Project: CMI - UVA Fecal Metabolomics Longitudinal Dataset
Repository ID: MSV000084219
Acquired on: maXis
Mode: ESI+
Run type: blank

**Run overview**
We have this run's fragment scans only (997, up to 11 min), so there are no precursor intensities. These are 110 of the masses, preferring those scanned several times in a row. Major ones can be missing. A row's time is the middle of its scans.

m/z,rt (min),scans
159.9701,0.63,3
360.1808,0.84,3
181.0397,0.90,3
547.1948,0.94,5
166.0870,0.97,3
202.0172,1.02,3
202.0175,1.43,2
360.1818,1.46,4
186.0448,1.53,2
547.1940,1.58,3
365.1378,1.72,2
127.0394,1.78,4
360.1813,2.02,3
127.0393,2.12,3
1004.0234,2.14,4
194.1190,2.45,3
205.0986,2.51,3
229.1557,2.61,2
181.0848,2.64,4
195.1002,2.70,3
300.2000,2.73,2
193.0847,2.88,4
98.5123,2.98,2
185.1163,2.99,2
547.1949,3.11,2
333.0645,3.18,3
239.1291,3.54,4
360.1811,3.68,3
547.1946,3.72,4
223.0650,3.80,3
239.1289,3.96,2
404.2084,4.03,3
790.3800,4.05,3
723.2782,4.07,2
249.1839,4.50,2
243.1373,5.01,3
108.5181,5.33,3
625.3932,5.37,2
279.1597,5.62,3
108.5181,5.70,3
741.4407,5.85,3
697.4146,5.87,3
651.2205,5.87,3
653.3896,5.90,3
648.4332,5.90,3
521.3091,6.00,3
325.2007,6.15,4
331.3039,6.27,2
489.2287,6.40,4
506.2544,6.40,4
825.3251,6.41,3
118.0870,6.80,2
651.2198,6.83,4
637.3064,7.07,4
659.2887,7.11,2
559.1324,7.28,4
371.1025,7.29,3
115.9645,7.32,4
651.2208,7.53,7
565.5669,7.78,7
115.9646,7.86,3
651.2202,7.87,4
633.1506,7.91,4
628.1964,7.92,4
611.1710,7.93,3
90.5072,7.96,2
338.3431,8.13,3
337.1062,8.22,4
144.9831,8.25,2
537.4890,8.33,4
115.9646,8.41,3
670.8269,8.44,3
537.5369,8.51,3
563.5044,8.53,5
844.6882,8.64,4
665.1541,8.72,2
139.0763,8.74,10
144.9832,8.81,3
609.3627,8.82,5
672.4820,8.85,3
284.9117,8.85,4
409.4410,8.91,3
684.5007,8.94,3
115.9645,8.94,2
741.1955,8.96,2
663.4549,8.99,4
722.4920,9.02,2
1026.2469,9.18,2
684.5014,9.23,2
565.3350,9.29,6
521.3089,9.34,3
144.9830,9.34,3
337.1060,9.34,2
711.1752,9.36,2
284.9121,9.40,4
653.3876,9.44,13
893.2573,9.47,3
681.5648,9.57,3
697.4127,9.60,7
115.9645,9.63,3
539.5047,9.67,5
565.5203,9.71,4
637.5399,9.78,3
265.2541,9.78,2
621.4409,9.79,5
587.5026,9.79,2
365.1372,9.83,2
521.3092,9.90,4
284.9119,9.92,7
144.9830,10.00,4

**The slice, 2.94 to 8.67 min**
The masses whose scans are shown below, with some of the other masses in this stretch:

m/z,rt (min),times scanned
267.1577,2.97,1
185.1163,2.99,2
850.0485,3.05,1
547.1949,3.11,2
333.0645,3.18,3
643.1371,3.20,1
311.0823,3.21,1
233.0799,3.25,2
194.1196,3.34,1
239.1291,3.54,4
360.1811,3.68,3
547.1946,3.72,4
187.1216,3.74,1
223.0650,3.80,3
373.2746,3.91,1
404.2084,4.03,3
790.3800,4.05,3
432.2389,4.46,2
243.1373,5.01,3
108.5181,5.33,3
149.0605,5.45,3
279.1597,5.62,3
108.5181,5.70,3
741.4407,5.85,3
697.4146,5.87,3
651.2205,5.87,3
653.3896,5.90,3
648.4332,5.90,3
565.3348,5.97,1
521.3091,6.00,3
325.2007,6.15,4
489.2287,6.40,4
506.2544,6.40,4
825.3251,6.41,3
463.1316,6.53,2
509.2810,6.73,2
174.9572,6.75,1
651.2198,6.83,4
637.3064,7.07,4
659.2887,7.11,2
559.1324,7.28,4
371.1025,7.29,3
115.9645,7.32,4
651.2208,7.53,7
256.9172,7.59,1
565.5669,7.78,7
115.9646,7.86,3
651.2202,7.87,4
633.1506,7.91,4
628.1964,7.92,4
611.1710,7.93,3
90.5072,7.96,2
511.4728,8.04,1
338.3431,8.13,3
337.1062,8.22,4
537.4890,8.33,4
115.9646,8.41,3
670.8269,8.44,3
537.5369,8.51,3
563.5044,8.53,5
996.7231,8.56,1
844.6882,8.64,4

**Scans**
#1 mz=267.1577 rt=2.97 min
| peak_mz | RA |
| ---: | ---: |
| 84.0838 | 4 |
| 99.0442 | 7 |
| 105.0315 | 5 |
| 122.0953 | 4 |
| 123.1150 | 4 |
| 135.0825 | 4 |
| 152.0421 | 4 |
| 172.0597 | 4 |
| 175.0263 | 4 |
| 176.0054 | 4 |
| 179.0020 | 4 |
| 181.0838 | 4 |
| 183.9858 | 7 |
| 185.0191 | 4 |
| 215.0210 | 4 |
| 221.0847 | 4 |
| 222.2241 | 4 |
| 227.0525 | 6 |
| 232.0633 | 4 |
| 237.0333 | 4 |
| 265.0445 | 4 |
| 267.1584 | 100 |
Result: Tentative composition C15H23O4+. A better scan would help confirm this.

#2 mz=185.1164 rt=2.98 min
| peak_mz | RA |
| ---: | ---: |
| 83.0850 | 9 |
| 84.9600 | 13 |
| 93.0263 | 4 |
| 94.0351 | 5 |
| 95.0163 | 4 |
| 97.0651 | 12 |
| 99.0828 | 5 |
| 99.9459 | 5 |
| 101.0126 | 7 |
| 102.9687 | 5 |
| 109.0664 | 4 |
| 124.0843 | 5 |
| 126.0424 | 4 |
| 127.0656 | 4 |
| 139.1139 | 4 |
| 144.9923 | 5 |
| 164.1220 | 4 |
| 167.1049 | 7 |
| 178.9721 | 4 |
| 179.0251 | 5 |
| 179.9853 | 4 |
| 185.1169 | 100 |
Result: Tentative composition C10H17O3+. A better scan would help confirm this.

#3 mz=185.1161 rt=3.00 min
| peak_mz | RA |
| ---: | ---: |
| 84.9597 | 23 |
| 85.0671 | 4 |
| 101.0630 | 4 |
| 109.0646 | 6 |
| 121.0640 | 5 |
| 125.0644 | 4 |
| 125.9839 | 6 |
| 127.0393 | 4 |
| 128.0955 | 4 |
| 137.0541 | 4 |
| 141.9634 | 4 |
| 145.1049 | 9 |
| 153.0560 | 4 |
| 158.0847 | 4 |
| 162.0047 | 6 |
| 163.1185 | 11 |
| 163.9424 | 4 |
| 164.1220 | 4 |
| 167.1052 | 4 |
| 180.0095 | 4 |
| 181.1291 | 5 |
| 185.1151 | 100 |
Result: Losses from the precursor: H2O to 167.1052. By mass alone: 127.0393 C6H7O3+. Formula: undetermined. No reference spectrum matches.

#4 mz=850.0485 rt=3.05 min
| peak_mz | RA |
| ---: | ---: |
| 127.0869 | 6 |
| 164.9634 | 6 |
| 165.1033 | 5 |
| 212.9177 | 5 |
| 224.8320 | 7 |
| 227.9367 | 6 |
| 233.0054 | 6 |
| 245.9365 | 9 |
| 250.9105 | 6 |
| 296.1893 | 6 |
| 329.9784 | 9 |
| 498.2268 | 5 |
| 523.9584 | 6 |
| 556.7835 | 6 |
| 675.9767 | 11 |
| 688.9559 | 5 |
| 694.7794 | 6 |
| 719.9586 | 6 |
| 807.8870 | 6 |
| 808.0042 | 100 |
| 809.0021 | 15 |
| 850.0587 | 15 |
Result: Losses from the precursor: C3H6 to 808.0042. By mass alone: 127.0869 C6H11N2O+. Formula: undetermined. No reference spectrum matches.

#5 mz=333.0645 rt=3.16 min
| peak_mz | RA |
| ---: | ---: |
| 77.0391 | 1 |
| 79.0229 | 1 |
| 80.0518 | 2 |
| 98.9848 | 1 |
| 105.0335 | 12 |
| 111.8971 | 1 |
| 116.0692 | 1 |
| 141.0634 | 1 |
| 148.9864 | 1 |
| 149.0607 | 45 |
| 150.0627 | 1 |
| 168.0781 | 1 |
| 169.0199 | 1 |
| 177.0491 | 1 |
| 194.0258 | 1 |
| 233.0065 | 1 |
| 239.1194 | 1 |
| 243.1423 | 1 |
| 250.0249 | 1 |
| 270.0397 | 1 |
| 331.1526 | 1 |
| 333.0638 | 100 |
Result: [M+Na]+ of C12H14N4O4S; probably Sulfadimethoxine, COc1cc(NS(=O)(=O)c2ccc(N)cc2)nc(OC)n1 or a near isomer. This ion alone may not settle the call. Confidence 0.77.
Fragment ions:
- 333.0638 precursor
- 149.0607 C9H9O2+
- 105.0335 C7H5O+

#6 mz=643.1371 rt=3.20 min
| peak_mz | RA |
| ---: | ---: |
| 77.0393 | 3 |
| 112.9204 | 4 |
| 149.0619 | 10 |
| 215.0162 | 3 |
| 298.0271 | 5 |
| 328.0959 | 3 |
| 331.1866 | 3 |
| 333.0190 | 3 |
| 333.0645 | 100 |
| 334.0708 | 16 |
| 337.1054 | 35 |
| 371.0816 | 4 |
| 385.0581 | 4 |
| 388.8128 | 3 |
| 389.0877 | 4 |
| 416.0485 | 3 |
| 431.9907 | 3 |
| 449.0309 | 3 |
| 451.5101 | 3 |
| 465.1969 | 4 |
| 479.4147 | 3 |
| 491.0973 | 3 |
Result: Elutes with scan 5, and together they fit one molecule, C12H14N4O4S, as [M+Na]+ there and [2M+Na]+ here. The ion is then C24H28N8NaO8S2+.

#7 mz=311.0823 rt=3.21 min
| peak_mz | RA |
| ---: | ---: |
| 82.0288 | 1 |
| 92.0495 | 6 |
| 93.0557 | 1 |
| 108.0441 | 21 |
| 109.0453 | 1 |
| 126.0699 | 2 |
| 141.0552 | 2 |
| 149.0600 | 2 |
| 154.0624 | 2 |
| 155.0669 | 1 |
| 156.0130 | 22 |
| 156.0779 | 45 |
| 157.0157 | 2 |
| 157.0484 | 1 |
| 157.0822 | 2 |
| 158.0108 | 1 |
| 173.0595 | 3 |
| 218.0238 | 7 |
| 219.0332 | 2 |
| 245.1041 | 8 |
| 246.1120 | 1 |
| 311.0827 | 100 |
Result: Comes out with scan 5, and the two masses fit one molecule, C12H14N4O4S, as [M+Na]+ there and [M+H]+ here. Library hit: Sulfadimethoxine; C12H14N4O4S; [M+H]+; COc1cc(NS(=O)(=O)c2ccc(N)cc2)nc(OC)n1. Could also be Sulfadoxine (COc1ncnc(NS(=O)(=O)c2ccc(N)cc2)c1OC). Compound class: Benzenoids / Benzene and substituted derivatives.
Fragment ions:
- 311.0827 precursor
- 245.1041 C12H13N4O2+ (H2O2S lost)
- 218.0238 C6H8N3O4S+ (C6H7N lost)
- 141.0552 C7H9O3+
- 108.0441 C6H6NO+
- 92.0495 C6H6N+

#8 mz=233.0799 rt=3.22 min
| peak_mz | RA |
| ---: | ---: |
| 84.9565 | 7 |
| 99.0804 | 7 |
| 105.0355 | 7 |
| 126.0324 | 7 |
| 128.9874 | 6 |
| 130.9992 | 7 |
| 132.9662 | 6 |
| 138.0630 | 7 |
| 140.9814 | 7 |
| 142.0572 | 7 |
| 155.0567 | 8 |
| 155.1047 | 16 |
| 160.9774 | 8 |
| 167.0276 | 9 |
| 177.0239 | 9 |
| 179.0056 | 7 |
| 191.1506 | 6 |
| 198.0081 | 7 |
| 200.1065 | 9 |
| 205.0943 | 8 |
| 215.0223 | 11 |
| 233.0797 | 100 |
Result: Tentative composition C11H14NaO4+. A better scan would help confirm this.

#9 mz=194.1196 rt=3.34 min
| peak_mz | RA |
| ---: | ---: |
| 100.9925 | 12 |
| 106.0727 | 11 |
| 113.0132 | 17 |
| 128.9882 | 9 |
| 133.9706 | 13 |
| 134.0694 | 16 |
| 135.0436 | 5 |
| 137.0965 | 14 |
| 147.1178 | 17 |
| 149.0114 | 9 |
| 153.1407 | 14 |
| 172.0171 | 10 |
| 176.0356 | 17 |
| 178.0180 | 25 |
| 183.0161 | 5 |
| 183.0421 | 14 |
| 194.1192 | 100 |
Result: By mass alone: 147.1178 C11H15+, 137.0965 C9H13O+. Formula: undetermined. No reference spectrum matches.

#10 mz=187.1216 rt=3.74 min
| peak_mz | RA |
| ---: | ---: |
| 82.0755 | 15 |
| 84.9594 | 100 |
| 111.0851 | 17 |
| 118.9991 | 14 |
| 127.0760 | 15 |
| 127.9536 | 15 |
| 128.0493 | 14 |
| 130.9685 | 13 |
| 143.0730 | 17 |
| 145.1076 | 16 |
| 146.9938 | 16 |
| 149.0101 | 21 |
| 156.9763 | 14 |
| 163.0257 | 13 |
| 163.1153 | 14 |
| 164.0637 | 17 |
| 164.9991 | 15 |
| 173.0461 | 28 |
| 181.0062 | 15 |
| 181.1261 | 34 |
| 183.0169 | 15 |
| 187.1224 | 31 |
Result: By mass alone: 128.0493 C9H6N+, 127.0760 C7H11O2+. Formula: undetermined. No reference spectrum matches.

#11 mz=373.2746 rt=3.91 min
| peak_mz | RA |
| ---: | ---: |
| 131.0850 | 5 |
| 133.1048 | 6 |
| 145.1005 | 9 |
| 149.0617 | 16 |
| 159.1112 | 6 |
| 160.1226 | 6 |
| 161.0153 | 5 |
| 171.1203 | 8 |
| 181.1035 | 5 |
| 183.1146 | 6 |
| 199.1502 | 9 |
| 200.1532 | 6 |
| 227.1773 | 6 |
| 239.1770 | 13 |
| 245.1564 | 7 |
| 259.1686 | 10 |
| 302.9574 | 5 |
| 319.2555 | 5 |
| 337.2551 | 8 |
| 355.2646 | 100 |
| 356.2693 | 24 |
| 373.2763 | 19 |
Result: Ion formula C24H37O3+; adduct and structure open. Confidence 1.00. Class: Steroids and steroid derivatives.
Fragment ions:
- 373.2763 precursor
- 355.2646 C24H35O2+ (H2O lost)
- 259.1686 C17H23O2+
- 145.1005 C11H13+
- 131.0850 C10H11+

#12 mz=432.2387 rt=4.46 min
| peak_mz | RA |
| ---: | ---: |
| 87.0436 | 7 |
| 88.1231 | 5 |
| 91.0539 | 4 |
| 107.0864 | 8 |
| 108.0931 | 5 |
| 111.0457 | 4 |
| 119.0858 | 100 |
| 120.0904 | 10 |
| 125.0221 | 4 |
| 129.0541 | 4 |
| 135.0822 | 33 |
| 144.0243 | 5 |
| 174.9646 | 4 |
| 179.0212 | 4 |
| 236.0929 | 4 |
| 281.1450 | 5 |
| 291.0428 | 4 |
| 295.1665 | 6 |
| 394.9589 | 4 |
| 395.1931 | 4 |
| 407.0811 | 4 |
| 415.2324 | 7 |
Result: Ion formula C24H34NO6+; adduct and structure open. Confidence 0.93.
Fragment ions:
- 236.0929 C12H14NO4+
- 119.0858 C9H11+
- 107.0864 C8H11+
- 87.0436 C4H7O2+

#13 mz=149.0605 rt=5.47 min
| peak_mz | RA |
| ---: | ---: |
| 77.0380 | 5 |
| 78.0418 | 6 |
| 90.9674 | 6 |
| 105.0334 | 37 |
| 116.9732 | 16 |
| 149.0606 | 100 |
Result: Ion C9H9O2+, likely [M+H]+ of C9H8O2; structure open. Confidence 0.95.
Fragment ions:
- 149.0606 precursor
- 105.0334 C7H5O+ (C2H4O lost)
- 77.0380 C6H5+ (C3H4O2 lost)
Ranked candidates for C9H8O2 [M+H]+:
- Cinnamic acid, O=C(O)C=Cc1ccccc1 48%
- Vinyl benzoate, C=COC(=O)c1ccccc1 13%
- none of these 39%

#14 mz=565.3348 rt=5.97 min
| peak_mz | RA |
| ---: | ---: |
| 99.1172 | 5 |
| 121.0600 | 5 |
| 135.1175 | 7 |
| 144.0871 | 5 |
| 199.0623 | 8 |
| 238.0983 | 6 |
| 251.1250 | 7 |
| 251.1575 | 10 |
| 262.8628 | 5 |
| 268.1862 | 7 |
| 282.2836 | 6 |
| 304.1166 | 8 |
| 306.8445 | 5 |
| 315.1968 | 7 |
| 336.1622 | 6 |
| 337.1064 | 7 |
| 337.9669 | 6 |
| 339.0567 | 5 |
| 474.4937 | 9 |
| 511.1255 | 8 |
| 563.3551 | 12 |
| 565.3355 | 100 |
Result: By mass alone: 135.1175 C10H15+, 99.1172 C7H15+. Formula: undetermined. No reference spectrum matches.

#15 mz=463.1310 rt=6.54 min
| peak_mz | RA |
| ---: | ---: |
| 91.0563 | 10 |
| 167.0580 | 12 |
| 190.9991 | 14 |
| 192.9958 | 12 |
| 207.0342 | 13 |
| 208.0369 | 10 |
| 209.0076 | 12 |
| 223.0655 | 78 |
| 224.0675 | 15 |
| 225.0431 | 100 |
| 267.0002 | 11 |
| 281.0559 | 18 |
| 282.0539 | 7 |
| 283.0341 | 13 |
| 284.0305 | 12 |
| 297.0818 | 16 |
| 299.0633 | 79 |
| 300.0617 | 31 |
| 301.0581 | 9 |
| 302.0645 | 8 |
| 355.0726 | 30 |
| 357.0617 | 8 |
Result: Likely siloxane background ion. Confidence 0.92.

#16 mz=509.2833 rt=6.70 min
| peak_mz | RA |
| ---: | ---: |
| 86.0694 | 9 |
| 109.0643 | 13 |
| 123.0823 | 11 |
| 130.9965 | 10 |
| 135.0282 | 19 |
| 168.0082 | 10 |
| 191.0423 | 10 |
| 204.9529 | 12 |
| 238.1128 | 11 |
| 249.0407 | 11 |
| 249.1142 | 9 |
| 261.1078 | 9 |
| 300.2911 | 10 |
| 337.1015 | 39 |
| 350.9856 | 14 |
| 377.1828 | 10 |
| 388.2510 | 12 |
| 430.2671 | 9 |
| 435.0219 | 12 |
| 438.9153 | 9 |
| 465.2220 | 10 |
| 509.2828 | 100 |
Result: Tentative composition C29H43NaO4P+. This ion alone may not settle the call.

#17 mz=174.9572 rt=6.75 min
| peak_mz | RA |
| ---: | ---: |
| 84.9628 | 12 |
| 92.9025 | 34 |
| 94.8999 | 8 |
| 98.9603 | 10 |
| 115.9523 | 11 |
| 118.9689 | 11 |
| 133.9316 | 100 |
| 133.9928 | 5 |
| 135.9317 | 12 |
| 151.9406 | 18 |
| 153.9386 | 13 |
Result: Likely inorganic or metal-containing ion. A better scan would help confirm this. Confidence 0.78.

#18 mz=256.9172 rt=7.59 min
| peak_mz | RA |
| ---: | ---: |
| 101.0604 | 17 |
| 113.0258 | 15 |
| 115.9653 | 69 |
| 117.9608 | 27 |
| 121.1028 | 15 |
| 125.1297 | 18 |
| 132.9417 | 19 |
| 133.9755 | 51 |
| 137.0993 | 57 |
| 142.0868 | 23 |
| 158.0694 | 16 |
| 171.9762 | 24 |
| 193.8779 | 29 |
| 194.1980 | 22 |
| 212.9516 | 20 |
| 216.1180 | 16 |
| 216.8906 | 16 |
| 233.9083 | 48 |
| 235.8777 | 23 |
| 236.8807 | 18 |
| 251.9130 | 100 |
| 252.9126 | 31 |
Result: Formula: undetermined. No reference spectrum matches.

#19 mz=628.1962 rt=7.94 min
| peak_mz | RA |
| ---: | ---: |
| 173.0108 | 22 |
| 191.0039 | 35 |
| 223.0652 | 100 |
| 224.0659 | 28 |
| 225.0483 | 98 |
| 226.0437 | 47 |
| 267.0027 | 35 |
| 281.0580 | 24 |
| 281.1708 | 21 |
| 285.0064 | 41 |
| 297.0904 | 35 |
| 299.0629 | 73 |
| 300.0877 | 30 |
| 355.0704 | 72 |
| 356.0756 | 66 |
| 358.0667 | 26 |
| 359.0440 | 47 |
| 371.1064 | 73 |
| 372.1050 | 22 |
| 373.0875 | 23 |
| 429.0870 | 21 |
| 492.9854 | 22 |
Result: Likely siloxane background ion. A better scan would help confirm this. Confidence 0.93.

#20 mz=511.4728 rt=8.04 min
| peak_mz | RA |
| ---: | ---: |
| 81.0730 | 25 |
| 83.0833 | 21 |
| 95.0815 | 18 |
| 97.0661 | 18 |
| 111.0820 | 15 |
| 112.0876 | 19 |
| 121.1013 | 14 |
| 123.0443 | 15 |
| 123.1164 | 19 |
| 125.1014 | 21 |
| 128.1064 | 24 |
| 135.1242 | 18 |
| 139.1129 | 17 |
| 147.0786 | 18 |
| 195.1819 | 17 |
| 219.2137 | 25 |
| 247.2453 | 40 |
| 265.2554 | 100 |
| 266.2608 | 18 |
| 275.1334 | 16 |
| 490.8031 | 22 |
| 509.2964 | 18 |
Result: Tentative composition C32H63O4+. Some main peaks are unassigned, so the spectrum may be mixed.

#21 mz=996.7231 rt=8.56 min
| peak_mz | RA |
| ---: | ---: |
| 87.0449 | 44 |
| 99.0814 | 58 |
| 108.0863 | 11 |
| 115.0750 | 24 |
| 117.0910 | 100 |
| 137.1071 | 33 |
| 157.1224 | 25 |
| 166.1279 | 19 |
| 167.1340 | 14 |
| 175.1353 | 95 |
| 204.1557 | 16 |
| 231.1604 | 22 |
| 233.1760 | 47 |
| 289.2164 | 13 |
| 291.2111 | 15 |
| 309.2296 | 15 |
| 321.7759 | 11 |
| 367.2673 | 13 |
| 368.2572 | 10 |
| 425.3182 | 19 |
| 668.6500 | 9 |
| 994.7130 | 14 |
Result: By mass alone: 137.1071 C8H13N2+, 99.0814 C6H11O+, 87.0449 C4H7O2+. Formula: undetermined. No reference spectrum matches.

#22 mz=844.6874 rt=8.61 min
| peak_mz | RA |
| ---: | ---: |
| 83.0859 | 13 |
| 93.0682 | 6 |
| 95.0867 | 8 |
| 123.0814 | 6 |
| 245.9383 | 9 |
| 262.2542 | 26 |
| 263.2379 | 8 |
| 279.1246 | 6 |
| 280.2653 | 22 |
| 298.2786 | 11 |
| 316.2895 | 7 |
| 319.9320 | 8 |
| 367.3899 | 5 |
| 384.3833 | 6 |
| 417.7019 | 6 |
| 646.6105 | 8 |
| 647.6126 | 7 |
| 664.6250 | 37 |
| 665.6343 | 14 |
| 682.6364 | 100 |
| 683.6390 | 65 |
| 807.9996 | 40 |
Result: Ion C48H94NO10+, likely [M+H]+ of C48H93NO10; structure open. Confidence 0.93.
Fragment ions:
- 682.6364 C42H84NO5+
- 664.6250 C42H82NO4+
- 647.6126 C46H79O+
- 646.6105 C42H80NO3+
- 384.3833 C24H50NO2+
- 280.2653 C18H34NO+
- 263.2379 C18H31O+
- 262.2542 C18H32N+
- 123.0814 C8H11O+
- 83.0859 C6H11+

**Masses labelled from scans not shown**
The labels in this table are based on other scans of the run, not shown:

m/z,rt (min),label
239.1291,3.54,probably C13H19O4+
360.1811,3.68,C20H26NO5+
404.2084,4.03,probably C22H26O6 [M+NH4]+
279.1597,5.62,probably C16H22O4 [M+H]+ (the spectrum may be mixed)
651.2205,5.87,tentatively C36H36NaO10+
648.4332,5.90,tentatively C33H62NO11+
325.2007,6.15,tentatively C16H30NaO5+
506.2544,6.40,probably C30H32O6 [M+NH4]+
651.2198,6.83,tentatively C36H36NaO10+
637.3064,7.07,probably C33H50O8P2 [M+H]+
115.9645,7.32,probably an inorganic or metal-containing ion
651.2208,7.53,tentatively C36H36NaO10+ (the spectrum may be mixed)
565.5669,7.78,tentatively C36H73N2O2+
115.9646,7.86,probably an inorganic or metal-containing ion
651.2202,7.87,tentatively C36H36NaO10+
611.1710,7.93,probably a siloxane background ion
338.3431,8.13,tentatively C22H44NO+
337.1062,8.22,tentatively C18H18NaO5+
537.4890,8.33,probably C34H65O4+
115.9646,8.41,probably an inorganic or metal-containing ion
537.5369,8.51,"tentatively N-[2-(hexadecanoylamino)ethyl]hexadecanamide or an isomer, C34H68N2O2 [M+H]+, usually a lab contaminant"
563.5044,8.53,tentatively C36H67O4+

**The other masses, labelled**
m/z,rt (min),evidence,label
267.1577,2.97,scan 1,tentatively C15H23O4+
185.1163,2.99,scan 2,tentatively C10H17O3+
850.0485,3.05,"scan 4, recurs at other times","not assigned (perhaps background, or a peak's tail)"
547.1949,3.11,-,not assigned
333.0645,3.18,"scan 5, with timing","probably [M+Na]+ of the molecule that gives 311.0823 (putatively Sulfadimethoxine or an isomer), often an added standard"
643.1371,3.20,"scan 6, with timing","probably [2M+Na]+ of the molecule that gives 311.0823 (putatively Sulfadimethoxine or an isomer), often an added standard"
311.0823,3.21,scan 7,"putatively Sulfadimethoxine or an isomer, C12H14N4O4S [M+H]+, often an added standard"
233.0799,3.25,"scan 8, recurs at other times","tentatively C11H14NaO4+ (perhaps background, or a peak's tail)"
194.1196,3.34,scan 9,not assigned
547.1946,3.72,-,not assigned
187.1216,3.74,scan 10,not assigned
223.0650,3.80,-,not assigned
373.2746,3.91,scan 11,C24H37O3+
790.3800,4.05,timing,probably [2M+NH4]+ of the molecule that gives 404.2084 (C22H26O6)
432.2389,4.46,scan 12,C24H34NO6+
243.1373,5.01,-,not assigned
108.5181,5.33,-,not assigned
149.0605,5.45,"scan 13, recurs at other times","probably C9H8O2 [M+H]+ (perhaps background, or a peak's tail)"
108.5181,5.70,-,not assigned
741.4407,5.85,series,"probably a PEG-type polymer or detergent, one of a series with steps of C2H4O"
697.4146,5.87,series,"probably a PEG-type polymer or detergent, one of a series with steps of C2H4O"
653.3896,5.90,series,"probably a PEG-type polymer or detergent, one of a series with steps of C2H4O"
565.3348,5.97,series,"probably a PEG-type polymer or detergent, one of a series with steps of C2H4O"
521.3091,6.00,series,"probably a PEG-type polymer or detergent, one of a series with steps of C2H4O"
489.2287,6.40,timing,probably [M+H]+ of the molecule that gives 506.2544 (C30H32O6)
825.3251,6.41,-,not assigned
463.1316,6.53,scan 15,probably a siloxane background ion
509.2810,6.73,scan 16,tentatively C29H43NaO4P+
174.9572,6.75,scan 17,probably an inorganic or metal-containing ion
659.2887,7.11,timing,probably [M+Na]+ of the molecule that gives 637.3064 (C33H50O8P2)
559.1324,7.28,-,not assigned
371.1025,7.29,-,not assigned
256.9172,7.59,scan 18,not assigned
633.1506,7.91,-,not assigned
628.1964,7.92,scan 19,probably a siloxane background ion
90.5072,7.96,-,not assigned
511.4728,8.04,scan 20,tentatively C32H63O4+ (the spectrum may be mixed)
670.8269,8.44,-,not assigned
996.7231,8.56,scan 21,not assigned
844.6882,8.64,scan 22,probably C48H93NO10 [M+H]+

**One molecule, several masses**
- At 3.21 min, 3 masses probably come from one molecule, putatively Sulfadimethoxine or an isomer (C12H14N4O4S), often an added standard: 311.0823 [M+H]+, 333.0645 [M+Na]+ and 643.1371 [2M+Na]+.
- At 4.03 min, 2 masses probably come from one molecule, C22H26O6: 404.2084 [M+NH4]+ and 790.3800 [2M+NH4]+.
- At 6.40 min, 2 masses probably come from one molecule, C30H32O6: 506.2544 [M+NH4]+ and 489.2287 [M+H]+.
- At 7.07 min, 2 masses probably come from one molecule, C33H50O8P2: 637.3064 [M+H]+ and 659.2887 [M+Na]+.